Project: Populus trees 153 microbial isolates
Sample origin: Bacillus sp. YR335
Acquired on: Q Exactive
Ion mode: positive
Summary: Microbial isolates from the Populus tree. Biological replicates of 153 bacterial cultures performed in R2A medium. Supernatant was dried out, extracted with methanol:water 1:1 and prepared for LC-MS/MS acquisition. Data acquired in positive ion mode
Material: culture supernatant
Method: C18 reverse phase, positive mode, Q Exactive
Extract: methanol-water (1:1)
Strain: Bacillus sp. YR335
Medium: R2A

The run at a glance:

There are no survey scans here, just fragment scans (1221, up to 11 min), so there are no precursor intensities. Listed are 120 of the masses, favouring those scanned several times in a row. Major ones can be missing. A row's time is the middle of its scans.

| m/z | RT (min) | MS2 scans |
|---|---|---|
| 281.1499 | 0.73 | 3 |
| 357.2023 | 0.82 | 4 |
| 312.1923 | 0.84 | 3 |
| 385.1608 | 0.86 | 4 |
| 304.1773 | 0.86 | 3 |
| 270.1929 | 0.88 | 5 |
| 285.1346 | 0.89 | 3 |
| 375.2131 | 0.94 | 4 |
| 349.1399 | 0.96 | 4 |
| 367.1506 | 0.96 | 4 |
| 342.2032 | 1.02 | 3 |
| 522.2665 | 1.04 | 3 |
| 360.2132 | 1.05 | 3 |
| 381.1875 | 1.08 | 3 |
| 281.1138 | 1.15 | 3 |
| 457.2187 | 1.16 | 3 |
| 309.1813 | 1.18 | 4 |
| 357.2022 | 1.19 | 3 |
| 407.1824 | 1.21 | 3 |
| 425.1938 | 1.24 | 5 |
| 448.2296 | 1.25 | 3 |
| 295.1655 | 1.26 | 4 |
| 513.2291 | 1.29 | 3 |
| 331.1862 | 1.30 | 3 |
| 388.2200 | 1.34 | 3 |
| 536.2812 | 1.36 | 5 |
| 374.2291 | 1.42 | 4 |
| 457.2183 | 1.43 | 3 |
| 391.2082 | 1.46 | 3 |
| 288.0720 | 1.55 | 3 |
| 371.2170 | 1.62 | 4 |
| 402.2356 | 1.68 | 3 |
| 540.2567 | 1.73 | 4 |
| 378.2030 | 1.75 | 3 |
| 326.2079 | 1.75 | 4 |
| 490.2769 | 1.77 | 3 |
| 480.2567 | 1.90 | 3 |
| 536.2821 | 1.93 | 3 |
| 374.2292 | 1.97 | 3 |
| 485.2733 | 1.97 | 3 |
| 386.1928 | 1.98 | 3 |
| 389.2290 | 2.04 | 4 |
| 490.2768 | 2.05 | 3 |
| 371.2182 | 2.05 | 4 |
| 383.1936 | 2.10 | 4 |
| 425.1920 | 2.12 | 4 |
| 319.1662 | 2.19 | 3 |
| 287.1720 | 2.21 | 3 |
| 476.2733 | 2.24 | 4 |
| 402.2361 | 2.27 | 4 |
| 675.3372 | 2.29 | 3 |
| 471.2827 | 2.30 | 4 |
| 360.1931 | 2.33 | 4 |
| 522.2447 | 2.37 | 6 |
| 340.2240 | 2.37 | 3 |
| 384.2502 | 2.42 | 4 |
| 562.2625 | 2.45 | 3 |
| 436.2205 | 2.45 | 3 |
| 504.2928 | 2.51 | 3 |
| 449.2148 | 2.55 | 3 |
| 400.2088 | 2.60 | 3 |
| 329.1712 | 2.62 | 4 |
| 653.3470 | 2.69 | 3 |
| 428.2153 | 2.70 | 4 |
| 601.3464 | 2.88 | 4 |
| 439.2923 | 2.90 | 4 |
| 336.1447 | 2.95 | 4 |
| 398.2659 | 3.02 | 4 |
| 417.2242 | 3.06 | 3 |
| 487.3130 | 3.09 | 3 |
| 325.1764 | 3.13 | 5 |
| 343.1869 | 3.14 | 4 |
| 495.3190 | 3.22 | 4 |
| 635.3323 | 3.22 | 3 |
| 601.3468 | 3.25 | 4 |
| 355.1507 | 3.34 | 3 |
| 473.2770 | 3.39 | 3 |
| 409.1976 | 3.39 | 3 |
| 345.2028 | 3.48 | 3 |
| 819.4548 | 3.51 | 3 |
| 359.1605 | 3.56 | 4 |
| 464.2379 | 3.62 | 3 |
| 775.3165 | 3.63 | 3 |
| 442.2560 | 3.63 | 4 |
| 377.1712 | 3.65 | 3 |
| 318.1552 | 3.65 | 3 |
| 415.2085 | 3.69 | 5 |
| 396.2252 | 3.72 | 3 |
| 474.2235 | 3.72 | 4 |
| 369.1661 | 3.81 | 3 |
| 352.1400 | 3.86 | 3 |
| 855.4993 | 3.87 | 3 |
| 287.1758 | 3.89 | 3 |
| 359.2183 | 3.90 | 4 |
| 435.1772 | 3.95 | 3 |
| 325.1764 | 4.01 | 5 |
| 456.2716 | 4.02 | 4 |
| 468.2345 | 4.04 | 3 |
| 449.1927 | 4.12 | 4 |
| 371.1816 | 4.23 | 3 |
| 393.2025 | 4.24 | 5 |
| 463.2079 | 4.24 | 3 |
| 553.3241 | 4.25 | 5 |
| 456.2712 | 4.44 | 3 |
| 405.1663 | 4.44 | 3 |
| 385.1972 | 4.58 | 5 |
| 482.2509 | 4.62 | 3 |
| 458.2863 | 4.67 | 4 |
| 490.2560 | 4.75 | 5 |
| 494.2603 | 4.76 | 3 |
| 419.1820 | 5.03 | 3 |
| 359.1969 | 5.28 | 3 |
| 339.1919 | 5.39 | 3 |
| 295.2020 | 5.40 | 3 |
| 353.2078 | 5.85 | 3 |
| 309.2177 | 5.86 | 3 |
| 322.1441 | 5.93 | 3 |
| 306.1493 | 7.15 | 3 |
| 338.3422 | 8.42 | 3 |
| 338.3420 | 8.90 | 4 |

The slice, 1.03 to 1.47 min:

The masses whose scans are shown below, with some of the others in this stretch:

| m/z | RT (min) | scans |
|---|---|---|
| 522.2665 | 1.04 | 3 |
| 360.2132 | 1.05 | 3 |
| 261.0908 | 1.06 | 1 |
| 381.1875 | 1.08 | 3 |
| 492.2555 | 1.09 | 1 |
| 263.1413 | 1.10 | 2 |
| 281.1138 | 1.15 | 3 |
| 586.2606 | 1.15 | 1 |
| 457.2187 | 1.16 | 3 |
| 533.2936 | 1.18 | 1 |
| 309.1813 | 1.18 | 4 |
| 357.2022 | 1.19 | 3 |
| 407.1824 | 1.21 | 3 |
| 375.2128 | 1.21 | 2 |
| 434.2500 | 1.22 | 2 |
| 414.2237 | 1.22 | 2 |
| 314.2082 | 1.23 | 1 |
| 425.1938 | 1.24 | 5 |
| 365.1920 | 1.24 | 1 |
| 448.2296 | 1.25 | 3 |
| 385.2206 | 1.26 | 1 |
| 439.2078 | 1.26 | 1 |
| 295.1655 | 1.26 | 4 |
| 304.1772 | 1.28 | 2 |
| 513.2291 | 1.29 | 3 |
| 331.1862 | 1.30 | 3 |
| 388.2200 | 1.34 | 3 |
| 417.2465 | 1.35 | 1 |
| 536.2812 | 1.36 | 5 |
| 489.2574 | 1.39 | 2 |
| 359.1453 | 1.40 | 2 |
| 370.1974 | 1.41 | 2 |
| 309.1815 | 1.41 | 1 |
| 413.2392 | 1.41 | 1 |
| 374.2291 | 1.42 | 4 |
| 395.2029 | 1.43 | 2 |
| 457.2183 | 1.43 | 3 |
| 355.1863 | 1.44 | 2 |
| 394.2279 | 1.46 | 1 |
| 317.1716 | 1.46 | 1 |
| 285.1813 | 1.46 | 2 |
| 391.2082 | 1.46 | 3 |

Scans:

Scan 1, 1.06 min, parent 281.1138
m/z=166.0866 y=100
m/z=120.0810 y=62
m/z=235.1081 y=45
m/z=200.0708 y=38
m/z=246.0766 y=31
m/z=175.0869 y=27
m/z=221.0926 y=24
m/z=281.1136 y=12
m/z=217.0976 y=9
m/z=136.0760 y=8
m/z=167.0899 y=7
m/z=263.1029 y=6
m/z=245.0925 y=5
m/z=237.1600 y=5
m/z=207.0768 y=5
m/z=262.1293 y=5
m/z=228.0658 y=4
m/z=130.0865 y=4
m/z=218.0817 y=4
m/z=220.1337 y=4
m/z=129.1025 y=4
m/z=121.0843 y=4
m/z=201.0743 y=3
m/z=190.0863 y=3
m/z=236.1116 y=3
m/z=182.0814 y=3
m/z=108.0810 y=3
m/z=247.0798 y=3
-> [M+H]+, C13H16N2O5, NC(CC(=O)O)C(O)=NC(Cc1ccccc1)C(=O)O, Asp-Phe [level 2].
Annotated peaks:
m/z 166.0866 C9H12NO2+
m/z 175.0869 C10H11N2O+
m/z 190.0863 C11H12NO2+
m/z 200.0708 C12H10NO2+
m/z 217.0976 C12H13N2O2+
m/z 218.0817 C12H12NO3+
m/z 221.0926 C11H13N2O3+ (piece *C(N)C(O)=NC(Cc1ccccc1)C(=O)O)
m/z 228.0658 C13H10NO3+
m/z 235.1081 C12H15N2O3+
m/z 245.0925 C13H13N2O3+
m/z 246.0766 C13H12NO4+
m/z 263.1029 C13H15N2O4+
m/z 281.1136 precursor

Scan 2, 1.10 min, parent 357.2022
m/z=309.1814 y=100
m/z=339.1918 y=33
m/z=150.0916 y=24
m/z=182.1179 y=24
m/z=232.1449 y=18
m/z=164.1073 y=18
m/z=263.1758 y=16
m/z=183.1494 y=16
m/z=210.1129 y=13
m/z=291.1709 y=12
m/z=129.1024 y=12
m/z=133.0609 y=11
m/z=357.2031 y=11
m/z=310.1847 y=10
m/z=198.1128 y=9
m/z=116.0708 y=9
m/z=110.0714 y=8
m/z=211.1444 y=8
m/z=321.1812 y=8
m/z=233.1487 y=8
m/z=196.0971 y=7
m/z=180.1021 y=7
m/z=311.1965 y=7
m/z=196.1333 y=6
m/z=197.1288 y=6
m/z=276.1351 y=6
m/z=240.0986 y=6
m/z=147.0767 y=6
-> Composition C17H29N2O6+; not identified further.
Annotated peaks:
m/z 116.0708 C5H10NO2+
m/z 133.0609 C4H9N2O3+
m/z 147.0767 C5H11N2O3+
m/z 150.0916 C9H12NO+
m/z 164.1073 C10H14NO+
m/z 180.1021 C10H14NO2+
m/z 182.1179 C10H16NO2+
m/z 183.1494 C10H19N2O+
m/z 196.0971 C10H14NO3+
m/z 196.1333 C11H18NO2+
m/z 197.1288 C10H17N2O2+
m/z 198.1128 C10H16NO3+
m/z 210.1129 C11H16NO3+
m/z 211.1444 C11H19N2O2+
m/z 263.1758 C15H23N2O2+
m/z 291.1709 C16H23N2O3+
m/z 309.1814 C16H25N2O4+
m/z 311.1965 C16H27N2O4+
m/z 321.1812 C17H25N2O4+
m/z 339.1918 C17H27N2O5+
m/z 357.2031 precursor

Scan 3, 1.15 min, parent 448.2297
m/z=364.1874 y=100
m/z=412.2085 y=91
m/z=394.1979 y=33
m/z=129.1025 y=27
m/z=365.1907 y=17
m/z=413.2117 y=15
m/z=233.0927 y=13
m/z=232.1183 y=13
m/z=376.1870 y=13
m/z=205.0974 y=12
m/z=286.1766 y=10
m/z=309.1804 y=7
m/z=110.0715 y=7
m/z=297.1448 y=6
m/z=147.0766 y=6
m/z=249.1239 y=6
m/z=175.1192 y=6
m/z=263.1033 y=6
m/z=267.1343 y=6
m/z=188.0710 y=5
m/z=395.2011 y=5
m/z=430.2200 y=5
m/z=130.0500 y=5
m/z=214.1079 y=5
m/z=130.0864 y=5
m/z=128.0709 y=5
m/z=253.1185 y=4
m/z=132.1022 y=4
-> Ion C19H34N3O9+, likely [M+H]+ of C19H33N3O9; structure open.
Annotated peaks:
m/z 110.0715 C5H8N3+
m/z 128.0709 C6H10NO2+
m/z 130.0500 C5H8NO3+
m/z 130.0864 C6H12NO2+
m/z 132.1022 C6H14NO2+
m/z 147.0766 C5H11N2O3+
m/z 188.0710 C11H10NO2+
m/z 205.0974 C11H13N2O2+
m/z 214.1079 C10H16NO4+
m/z 232.1183 C10H18NO5+
m/z 233.0927 C12H13N2O3+
m/z 253.1185 C12H17N2O4+
m/z 267.1343 C13H19N2O4+
m/z 286.1766 C13H24N3O4+
m/z 297.1448 C14H21N2O5+
m/z 309.1804 C16H25N2O4+
m/z 364.1874 C18H26N3O5+
m/z 376.1870 C19H26N3O5+
m/z 394.1979 C19H28N3O6+
m/z 412.2085 C19H30N3O7+
m/z 430.2200 C19H32N3O8+

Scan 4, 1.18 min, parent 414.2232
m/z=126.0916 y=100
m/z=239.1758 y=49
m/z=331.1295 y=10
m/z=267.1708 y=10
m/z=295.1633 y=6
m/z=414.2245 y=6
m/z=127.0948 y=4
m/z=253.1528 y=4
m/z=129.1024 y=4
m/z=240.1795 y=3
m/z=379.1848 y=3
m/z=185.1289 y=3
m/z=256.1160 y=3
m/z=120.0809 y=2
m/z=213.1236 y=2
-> By mass alone: 126.0916 C7H12NO+. Tentative formulas, best first: C19H32N3O7+ 0.22.

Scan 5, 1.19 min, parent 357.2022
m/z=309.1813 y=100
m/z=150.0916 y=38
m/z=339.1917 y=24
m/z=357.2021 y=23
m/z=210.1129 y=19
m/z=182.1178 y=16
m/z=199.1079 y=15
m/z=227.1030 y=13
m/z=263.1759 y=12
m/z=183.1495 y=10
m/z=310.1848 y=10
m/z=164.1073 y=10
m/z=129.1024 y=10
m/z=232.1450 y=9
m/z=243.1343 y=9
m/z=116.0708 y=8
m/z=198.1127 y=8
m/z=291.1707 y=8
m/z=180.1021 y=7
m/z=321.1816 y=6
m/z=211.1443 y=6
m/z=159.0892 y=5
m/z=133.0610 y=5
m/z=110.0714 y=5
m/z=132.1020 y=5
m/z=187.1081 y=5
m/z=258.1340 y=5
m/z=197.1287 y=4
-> Composition C17H29N2O6+; not identified further. Class: Carboxylic acids and derivatives.
Annotated peaks:
m/z 116.0708 C5H10NO2+
m/z 132.1020 C6H14NO2+
m/z 133.0610 C4H9N2O3+
m/z 150.0916 C9H12NO+
m/z 164.1073 C10H14NO+
m/z 180.1021 C10H14NO2+
m/z 182.1178 C10H16NO2+
m/z 183.1495 C10H19N2O+
m/z 187.1081 C8H15N2O3+
m/z 197.1287 C10H17N2O2+
m/z 198.1127 C10H16NO3+
m/z 199.1079 C9H15N2O3+
m/z 210.1129 C11H16NO3+
m/z 211.1443 C11H19N2O2+
m/z 227.1030 C10H15N2O4+
m/z 243.1343 C11H19N2O4+
m/z 258.1340 C12H20NO5+
m/z 263.1759 C15H23N2O2+
m/z 291.1707 C16H23N2O3+
m/z 309.1813 C16H25N2O4+
m/z 321.1816 C17H25N2O4+
m/z 339.1917 C17H27N2O5+
m/z 357.2021 precursor

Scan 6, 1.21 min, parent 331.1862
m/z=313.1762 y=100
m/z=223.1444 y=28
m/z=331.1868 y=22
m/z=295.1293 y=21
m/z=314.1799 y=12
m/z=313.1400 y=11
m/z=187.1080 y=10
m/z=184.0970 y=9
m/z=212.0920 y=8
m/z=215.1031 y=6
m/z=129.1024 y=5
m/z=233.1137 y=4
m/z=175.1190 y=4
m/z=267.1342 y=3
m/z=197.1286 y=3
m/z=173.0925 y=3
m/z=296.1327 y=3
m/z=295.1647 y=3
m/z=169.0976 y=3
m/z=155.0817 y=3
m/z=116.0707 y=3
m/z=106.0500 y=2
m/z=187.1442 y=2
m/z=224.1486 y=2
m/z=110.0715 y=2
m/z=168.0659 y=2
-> Best ion formula, uncertain: C15H27N2O6+.
Annotated peaks:
m/z 184.0970 C9H14NO3+
m/z 187.1080 C8H15N2O3+
m/z 212.0920 C10H14NO4+
m/z 215.1031 C9H15N2O4+
m/z 223.1444 C12H19N2O2+
m/z 233.1137 C9H17N2O5+
m/z 313.1762 C15H25N2O5+
m/z 331.1868 precursor

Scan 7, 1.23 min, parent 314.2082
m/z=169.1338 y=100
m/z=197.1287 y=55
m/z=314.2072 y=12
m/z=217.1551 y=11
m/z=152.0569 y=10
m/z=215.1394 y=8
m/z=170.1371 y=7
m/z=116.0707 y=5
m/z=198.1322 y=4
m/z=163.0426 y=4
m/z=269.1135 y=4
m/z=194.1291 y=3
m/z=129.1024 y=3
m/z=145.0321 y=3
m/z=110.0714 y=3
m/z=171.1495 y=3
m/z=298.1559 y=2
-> [M+H]+ of C15H27N3O4; probably Pro-Val-Val, CC(C)C(NC(=O)C(NC(=O)C1CCCN1)C(C)C)C(=O)O or a near isomer.
Annotated peaks:
m/z 116.0707 C5H10NO2+
m/z 169.1338 C9H17N2O+
m/z 197.1287 C10H17N2O2+
m/z 215.1394 C10H19N2O3+
m/z 217.1551 C10H21N2O3+
m/z 314.2072 precursor

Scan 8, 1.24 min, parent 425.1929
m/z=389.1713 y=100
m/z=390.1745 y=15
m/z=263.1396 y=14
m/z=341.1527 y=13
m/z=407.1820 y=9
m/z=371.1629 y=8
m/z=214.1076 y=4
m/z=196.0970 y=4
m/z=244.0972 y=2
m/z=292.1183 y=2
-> Ion C20H29N2O8+, likely [M+H]+ of C20H28N2O8; structure open.
Possible structures for C20H28N2O8 [M+H]+ (probability):
O=C(O)C(Cc1ccccc1)NC(=O)C1CCCN1CC(=O)C(O)C(O)C(O)CO (in silico), p=0.07
O=C(O)C(Cc1ccccc1)NC(=O)C1CCCN1CC1(O)OC(CO)C(O)C1O (in silico), p=0.06
other, p=0.87
Annotated peaks:
m/z 214.1076 C10H16NO4+
m/z 263.1396 C14H19N2O3+
m/z 389.1713 C20H25N2O6+
m/z 407.1820 C20H27N2O7+

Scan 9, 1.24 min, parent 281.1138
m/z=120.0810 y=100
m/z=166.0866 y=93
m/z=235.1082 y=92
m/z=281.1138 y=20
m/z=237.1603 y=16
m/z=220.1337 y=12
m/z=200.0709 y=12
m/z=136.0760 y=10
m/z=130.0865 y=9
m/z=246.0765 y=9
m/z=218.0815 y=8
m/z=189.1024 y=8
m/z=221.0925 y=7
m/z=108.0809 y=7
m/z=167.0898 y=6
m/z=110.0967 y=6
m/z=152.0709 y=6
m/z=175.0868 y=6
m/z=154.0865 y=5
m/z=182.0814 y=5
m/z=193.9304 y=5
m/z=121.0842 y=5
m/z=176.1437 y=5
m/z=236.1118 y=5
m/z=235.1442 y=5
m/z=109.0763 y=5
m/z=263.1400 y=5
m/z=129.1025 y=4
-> C13H16N2O5, [M+H]+: Asp-Phe or an isomer (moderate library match). NC(CC(=O)O)C(O)=NC(Cc1ccccc1)C(=O)O.
Annotated peaks:
m/z 166.0866 C9H12NO2+
m/z 175.0868 C10H11N2O+
m/z 189.1024 C11H13N2O+
m/z 200.0709 C12H10NO2+
m/z 218.0815 C12H12NO3+
m/z 221.0925 C11H13N2O3+
m/z 235.1082 C12H15N2O3+
m/z 246.0765 C13H12NO4+
m/z 281.1138 precursor

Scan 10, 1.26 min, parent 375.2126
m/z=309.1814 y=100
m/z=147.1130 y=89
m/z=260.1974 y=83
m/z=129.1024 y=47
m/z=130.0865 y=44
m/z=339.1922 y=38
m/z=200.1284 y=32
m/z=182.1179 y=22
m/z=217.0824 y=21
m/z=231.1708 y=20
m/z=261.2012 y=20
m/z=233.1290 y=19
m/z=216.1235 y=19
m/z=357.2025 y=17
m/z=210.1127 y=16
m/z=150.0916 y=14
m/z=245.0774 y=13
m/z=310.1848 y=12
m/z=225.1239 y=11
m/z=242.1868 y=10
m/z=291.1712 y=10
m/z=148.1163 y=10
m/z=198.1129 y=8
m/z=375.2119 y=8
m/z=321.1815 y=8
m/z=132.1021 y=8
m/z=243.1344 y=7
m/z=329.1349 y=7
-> Best ion formula, uncertain: C17H31N2O7+.
Annotated peaks:
m/z 130.0865 C6H12NO2+
m/z 132.1021 C6H14NO2+
m/z 147.1130 C6H15N2O2+
m/z 150.0916 C9H12NO+
m/z 182.1179 C10H16NO2+
m/z 198.1129 C10H16NO3+
m/z 200.1284 C10H18NO3+
m/z 210.1127 C11H16NO3+
m/z 216.1235 C10H18NO4+
m/z 217.0824 C8H13N2O5+
m/z 225.1239 C11H17N2O3+
m/z 231.1708 C11H23N2O3+
m/z 243.1344 C11H19N2O4+
m/z 245.0774 C9H13N2O6+
m/z 291.1712 C16H23N2O3+
m/z 309.1814 C16H25N2O4+
m/z 321.1815 C17H25N2O4+
m/z 339.1922 C17H27N2O5+
m/z 357.2025 C17H29N2O6+
m/z 375.2119 precursor

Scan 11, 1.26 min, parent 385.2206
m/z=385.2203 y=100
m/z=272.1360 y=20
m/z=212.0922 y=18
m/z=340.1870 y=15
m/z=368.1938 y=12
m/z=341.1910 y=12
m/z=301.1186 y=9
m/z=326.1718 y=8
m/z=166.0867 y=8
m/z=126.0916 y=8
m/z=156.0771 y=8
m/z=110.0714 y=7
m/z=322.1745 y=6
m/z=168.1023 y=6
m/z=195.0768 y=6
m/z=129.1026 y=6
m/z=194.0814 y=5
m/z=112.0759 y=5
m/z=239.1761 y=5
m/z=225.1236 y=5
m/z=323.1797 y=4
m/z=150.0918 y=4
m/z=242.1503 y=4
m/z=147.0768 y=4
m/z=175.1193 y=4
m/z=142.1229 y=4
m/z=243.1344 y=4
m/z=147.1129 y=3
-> Neutral losses: NH3 to 368.1938. By mass alone: 168.1023 C9H14NO2+, 166.0867 C9H12NO2+, 156.0771 C6H10N3O2+, 150.0918 C9H12NO+, 147.1129 C6H15N2O2+, 147.0768 C5H11N2O3+, 142.1229 C8H16NO+, 126.0916 C7H12NO+, 112.0759 C6H10NO+, 110.0714 C5H8N3+. Tentative formulas, best first: C16H29N6O5+ 0.35.

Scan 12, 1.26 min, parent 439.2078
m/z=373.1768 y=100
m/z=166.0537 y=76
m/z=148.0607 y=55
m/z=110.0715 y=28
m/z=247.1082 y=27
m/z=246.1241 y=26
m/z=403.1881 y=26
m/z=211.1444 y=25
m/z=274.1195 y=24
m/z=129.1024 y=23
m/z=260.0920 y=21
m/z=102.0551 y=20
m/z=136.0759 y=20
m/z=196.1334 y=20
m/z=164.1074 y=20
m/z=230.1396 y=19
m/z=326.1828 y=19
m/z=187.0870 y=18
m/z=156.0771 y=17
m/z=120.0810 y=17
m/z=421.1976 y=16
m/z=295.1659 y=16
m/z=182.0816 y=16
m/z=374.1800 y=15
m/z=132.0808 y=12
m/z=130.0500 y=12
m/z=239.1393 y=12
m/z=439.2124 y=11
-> Neutral losses: H2O to 421.1976, 2 H2O to 403.1881. By mass alone: 164.1074 C10H14NO+, 156.0771 C6H10N3O2+, 148.0607 C5H10NO4+, 136.0759 C8H10NO+, 132.0808 C9H10N+, 130.0500 C5H8NO3+, 110.0715 C5H8N3+, 102.0551 C4H8NO2+.

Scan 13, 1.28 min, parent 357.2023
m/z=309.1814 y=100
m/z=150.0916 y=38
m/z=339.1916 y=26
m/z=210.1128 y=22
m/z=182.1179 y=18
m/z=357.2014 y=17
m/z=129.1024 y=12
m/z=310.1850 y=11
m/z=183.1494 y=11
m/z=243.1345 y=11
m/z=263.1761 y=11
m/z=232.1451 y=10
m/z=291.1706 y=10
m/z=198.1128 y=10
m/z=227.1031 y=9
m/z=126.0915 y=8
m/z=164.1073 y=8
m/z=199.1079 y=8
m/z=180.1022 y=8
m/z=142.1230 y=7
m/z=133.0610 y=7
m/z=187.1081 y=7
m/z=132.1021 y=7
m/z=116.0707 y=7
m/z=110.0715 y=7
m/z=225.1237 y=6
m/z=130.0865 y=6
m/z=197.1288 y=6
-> Composition C17H29N2O6+; not identified further. Class: Carboxylic acids and derivatives.
Annotated peaks:
m/z 116.0707 C5H10NO2+
m/z 126.0915 C7H12NO+
m/z 130.0865 C6H12NO2+
m/z 132.1021 C6H14NO2+
m/z 133.0610 C4H9N2O3+
m/z 142.1230 C8H16NO+
m/z 150.0916 C9H12NO+
m/z 164.1073 C10H14NO+
m/z 180.1022 C10H14NO2+
m/z 182.1179 C10H16NO2+
m/z 183.1494 C10H19N2O+
m/z 187.1081 C8H15N2O3+
m/z 197.1288 C10H17N2O2+
m/z 198.1128 C10H16NO3+
m/z 199.1079 C9H15N2O3+
m/z 210.1128 C11H16NO3+
m/z 225.1237 C11H17N2O3+
m/z 227.1031 C10H15N2O4+
m/z 232.1451 C15H20O2+•
m/z 243.1345 C11H19N2O4+
m/z 263.1761 C15H23N2O2+
m/z 291.1706 C16H23N2O3+
m/z 309.1814 C16H25N2O4+
m/z 339.1916 C17H27N2O5+
m/z 357.2014 precursor

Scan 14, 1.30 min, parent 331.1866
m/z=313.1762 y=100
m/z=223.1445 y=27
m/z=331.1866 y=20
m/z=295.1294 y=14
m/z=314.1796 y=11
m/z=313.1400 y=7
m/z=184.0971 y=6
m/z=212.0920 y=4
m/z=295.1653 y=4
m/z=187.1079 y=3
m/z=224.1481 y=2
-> Best ion formula, uncertain: C15H27N2O6+.
Annotated peaks:
m/z 184.0971 C9H14NO3+
m/z 212.0920 C10H14NO4+
m/z 223.1445 C12H19N2O2+
m/z 313.1762 C15H25N2O5+
m/z 331.1866 precursor

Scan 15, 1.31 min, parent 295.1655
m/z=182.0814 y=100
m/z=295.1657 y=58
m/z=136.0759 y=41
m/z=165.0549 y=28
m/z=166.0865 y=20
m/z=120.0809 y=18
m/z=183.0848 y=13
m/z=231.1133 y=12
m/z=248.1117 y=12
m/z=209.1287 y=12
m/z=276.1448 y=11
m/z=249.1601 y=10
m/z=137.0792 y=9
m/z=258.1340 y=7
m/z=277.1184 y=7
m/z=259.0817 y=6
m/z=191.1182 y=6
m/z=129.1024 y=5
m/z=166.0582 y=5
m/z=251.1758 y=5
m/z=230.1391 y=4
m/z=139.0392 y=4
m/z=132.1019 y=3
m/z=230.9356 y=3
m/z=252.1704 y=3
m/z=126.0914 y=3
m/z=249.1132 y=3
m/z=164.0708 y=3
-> Ion C15H23N2O4+, likely [M+H]+ of C15H22N2O4; structure open.
Possible structures for C15H22N2O4 [M+H]+ (probability):
H-Leu-Tyr-OH, CC(C)CC(N)C(=O)NC(Cc1ccc(O)cc1)C(=O)O, p=0.08
Ile-Tyr, CCC(C)C(N)C(=O)NC(Cc1ccc(O)cc1)C(=O)O, p=0.07
2-(6-aminohexanoylamino)-3-(4-hydroxyphenyl)propanoic acid, NCCCCCC(=O)NC(Cc1ccc(O)cc1)C(=O)O, p=0.05
other, p=0.80
Annotated peaks:
m/z 136.0759 C8H10NO+
m/z 165.0549 C9H9O3+
m/z 166.0865 C9H12NO2+
m/z 182.0814 C9H12NO3+
m/z 191.1182 C11H15N2O+
m/z 209.1287 C11H17N2O2+
m/z 230.1391 C11H20NO4+
m/z 231.1133 C13H15N2O2+
m/z 249.1601 C14H21N2O2+
m/z 251.1758 C14H23N2O2+
m/z 295.1657 precursor

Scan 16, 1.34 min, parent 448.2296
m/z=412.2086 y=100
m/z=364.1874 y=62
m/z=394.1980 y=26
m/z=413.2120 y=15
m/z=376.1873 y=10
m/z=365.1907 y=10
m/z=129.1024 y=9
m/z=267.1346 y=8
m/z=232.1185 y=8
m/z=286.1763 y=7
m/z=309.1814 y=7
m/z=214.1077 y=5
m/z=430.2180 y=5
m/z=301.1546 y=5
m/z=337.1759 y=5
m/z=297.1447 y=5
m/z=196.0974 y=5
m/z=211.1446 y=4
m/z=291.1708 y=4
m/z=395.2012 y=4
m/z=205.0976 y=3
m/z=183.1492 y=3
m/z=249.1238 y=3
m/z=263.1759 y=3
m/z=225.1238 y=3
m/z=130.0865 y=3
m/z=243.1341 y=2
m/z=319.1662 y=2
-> Ion C19H34N3O9+, likely [M+H]+ of C19H33N3O9; structure open.
Annotated peaks:
m/z 196.0974 C10H14NO3+
m/z 214.1077 C10H16NO4+
m/z 232.1185 C10H18NO5+
m/z 267.1346 C13H19N2O4+
m/z 286.1763 C13H24N3O4+
m/z 297.1447 C14H21N2O5+
m/z 301.1546 C17H21N2O3+
m/z 309.1814 C16H25N2O4+
m/z 337.1759 C17H25N2O5+
m/z 364.1874 C18H26N3O5+
m/z 376.1873 C19H26N3O5+
m/z 394.1980 C19H28N3O6+
m/z 412.2086 C19H30N3O7+
m/z 430.2180 C19H32N3O8+

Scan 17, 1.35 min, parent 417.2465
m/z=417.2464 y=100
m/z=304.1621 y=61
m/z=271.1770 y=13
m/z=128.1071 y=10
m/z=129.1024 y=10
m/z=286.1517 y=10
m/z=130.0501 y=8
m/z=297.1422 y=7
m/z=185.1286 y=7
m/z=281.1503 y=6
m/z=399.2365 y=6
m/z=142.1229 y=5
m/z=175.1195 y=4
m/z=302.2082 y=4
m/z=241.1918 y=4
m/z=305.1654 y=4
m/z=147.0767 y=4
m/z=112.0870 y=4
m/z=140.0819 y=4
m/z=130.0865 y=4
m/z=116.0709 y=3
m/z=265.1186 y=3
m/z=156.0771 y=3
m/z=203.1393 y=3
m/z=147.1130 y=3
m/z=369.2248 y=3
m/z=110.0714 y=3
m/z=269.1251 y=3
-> Ion C17H33N6O6+, likely [M+H]+ of C17H32N6O6; structure open. A better scan would help confirm this.
Annotated peaks:
m/z 110.0714 C5H8N3+
m/z 112.0870 C5H10N3+
m/z 116.0709 C5H10NO2+
m/z 128.1071 C7H14NO+
m/z 130.0501 C5H8NO3+
m/z 130.0865 C6H12NO2+
m/z 140.0819 C6H10N3O+
m/z 142.1229 C8H16NO+
m/z 147.0767 C5H11N2O3+
m/z 147.1130 C6H15N2O2+
m/z 156.0771 C6H10N3O2+
m/z 175.1195 C6H15N4O2+
m/z 185.1286 C9H17N2O2+
m/z 203.1393 C9H19N2O3+
m/z 241.1918 C13H25N2O2+
m/z 269.1251 C11H17N4O4+
m/z 271.1770 C12H23N4O3+
m/z 281.1503 C14H21N2O4+
m/z 286.1517 C11H20N5O4+
m/z 302.2082 C14H28N3O4+
m/z 304.1621 C11H22N5O5+
m/z 369.2248 C16H29N6O4+
m/z 399.2365 C17H31N6O5+
m/z 417.2464 precursor

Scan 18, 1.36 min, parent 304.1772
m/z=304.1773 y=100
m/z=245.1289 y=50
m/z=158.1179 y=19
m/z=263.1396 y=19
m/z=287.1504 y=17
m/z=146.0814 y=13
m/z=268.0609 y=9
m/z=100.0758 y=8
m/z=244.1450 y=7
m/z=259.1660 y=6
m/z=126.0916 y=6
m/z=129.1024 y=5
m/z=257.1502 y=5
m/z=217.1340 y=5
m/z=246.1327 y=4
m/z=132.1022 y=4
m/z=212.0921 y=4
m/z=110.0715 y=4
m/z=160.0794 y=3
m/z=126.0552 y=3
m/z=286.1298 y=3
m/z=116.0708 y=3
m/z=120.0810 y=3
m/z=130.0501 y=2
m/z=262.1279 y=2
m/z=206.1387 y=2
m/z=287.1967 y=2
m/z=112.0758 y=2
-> Ion C15H22N5O2+, likely [M+H]+ of C15H21N5O2; structure open.
Possible structures for C15H21N5O2 [M+H]+ (probability):
N=C(N)NCCCC1NC(=O)C(Cc2ccccc2)NC1=O, p=0.46
other, p=0.54
Annotated peaks:
m/z 100.0758 C5H10NO+
m/z 110.0715 C5H8N3+
m/z 112.0758 C6H10NO+
m/z 116.0708 C5H10NO2+
m/z 126.0552 C6H8NO2+
m/z 126.0916 C7H12NO+
m/z 132.1022 C6H14NO2+
m/z 158.1179 C8H16NO2+
m/z 217.1340 C13H17N2O+
m/z 244.1450 C14H18N3O+
m/z 245.1289 C14H17N2O2+
m/z 287.1504 C15H19N4O2+
m/z 304.1773 precursor

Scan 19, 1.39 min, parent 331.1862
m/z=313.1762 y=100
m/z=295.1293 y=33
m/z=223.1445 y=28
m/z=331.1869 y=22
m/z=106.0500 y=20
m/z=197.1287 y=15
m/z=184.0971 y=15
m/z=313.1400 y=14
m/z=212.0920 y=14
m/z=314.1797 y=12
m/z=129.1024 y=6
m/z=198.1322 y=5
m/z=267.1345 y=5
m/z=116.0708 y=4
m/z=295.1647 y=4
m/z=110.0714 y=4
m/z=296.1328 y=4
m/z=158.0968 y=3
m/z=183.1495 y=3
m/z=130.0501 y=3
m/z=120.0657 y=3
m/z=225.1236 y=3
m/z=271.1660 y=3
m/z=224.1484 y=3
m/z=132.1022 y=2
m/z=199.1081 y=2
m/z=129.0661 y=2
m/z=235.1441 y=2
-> Best ion formula, uncertain: C15H27N2O6+.
Annotated peaks:
m/z 106.0500 C3H8NO3+
m/z 116.0708 C5H10NO2+
m/z 184.0971 C9H14NO3+
m/z 197.1287 C10H17N2O2+
m/z 212.0920 C10H14NO4+
m/z 223.1445 C12H19N2O2+
m/z 267.1345 C13H19N2O4+
m/z 313.1762 C15H25N2O5+
m/z 331.1869 precursor

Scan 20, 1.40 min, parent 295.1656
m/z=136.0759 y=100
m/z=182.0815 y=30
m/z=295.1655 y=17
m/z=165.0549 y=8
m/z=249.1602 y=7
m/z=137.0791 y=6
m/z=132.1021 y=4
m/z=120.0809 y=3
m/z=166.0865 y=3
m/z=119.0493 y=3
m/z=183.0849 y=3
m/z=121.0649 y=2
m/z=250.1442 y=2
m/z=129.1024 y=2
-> [M+H]+ of C15H22N2O4. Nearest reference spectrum H-Tyr-Leu-OH, CC(C)CC(NC(=O)C(N)Cc1ccc(O)cc1)C(=O)O; the fit is partial, so an isomer is as likely. The spectrum does not separate it from H-Tyr-Ile-OH (CCC(C)C(NC(=O)C(N)Cc1ccc(O)cc1)C(=O)O).
Annotated peaks:
m/z 119.0493 C8H7O+
m/z 121.0649 C8H9O+
m/z 132.1021 C6H14NO2+
m/z 136.0759 C8H10NO+
m/z 166.0865 C9H12NO2+
m/z 249.1602 C14H21N2O2+
m/z 250.1442 C14H20NO3+
m/z 295.1655 precursor

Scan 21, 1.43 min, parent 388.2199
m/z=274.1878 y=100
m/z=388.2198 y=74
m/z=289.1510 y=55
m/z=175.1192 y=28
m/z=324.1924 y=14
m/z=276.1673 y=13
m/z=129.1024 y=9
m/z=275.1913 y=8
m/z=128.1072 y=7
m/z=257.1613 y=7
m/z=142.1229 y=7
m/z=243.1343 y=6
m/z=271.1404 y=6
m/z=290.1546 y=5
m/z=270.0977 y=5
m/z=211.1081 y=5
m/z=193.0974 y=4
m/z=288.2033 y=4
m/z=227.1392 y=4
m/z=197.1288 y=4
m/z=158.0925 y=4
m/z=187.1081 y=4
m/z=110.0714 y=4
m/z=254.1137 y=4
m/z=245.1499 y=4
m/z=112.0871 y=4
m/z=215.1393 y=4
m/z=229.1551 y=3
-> Best ion formula, uncertain: C16H30N5O6+.
Annotated peaks:
m/z 128.1072 C7H14NO+
m/z 142.1229 C8H16NO+
m/z 158.0925 C6H12N3O2+
m/z 175.1192 C6H15N4O2+
m/z 193.0974 C10H13N2O2+
m/z 197.1288 C10H17N2O2+
m/z 211.1081 C10H15N2O3+
m/z 227.1392 C11H19N2O3+
m/z 243.1343 C11H19N2O4+
m/z 257.1613 C11H21N4O3+
m/z 270.0977 C12H16NO6+
m/z 271.1404 C11H19N4O4+
m/z 274.1878 C11H24N5O3+
m/z 276.1673 C10H22N5O4+
m/z 288.2033 C12H26N5O3+
m/z 289.1510 C11H21N4O5+
m/z 388.2198 precursor

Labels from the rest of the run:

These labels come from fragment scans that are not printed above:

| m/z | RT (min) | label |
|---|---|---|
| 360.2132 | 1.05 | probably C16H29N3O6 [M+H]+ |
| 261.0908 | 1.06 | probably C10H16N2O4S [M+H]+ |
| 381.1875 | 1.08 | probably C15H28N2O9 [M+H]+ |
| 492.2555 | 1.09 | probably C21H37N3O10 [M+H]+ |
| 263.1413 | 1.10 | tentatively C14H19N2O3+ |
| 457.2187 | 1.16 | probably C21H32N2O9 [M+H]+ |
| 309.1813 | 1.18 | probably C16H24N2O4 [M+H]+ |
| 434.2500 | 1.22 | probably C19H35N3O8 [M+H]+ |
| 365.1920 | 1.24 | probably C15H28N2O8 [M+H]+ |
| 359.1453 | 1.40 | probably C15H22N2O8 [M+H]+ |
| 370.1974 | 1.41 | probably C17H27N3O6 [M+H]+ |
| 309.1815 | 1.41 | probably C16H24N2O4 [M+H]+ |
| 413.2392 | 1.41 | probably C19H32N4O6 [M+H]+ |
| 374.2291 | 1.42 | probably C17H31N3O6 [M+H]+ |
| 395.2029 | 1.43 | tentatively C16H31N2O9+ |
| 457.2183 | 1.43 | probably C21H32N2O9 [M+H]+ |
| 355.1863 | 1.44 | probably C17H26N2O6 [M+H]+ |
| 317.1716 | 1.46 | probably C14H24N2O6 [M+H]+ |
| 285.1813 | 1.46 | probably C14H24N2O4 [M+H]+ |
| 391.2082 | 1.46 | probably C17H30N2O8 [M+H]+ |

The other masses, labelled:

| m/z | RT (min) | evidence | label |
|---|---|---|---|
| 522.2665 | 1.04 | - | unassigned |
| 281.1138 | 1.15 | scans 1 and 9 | putatively Asp-Phe, C13H16N2O5 [M+H]+ |
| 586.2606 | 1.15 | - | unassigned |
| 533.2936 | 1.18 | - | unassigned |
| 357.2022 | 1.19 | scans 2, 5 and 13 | C17H29N2O6+ |
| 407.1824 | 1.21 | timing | probably [M+H-H2O]+ of the molecule that gives 425.1938 (C20H28N2O8) |
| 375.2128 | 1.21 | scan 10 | tentatively C17H31N2O7+ |
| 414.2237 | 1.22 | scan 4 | unassigned |
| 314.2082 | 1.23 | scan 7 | likely Pro-Val-Val or an isomer, C15H27N3O4 [M+H]+ |
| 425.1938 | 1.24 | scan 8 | probably C20H28N2O8 [M+H]+ |
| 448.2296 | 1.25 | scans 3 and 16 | probably C19H33N3O9 [M+H]+ |
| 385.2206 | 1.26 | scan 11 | unassigned |
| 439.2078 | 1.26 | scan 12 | unassigned |
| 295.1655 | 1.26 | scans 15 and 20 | tentatively H-Tyr-Leu-OH or an isomer, C15H22N2O4 [M+H]+ |
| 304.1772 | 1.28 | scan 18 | probably C15H21N5O2 [M+H]+ |
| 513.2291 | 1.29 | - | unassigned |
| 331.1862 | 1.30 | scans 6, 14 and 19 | tentatively C15H27N2O6+ |
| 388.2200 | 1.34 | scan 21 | tentatively C16H30N5O6+ |
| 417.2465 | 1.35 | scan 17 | probably C17H32N6O6 [M+H]+ |
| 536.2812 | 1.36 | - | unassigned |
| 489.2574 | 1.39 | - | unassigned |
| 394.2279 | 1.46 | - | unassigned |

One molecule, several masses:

- At 1.24 min, 2 masses probably come from one molecule, C20H28N2O8: 425.1938 [M+H]+ and 407.1824 [M+H-H2O]+.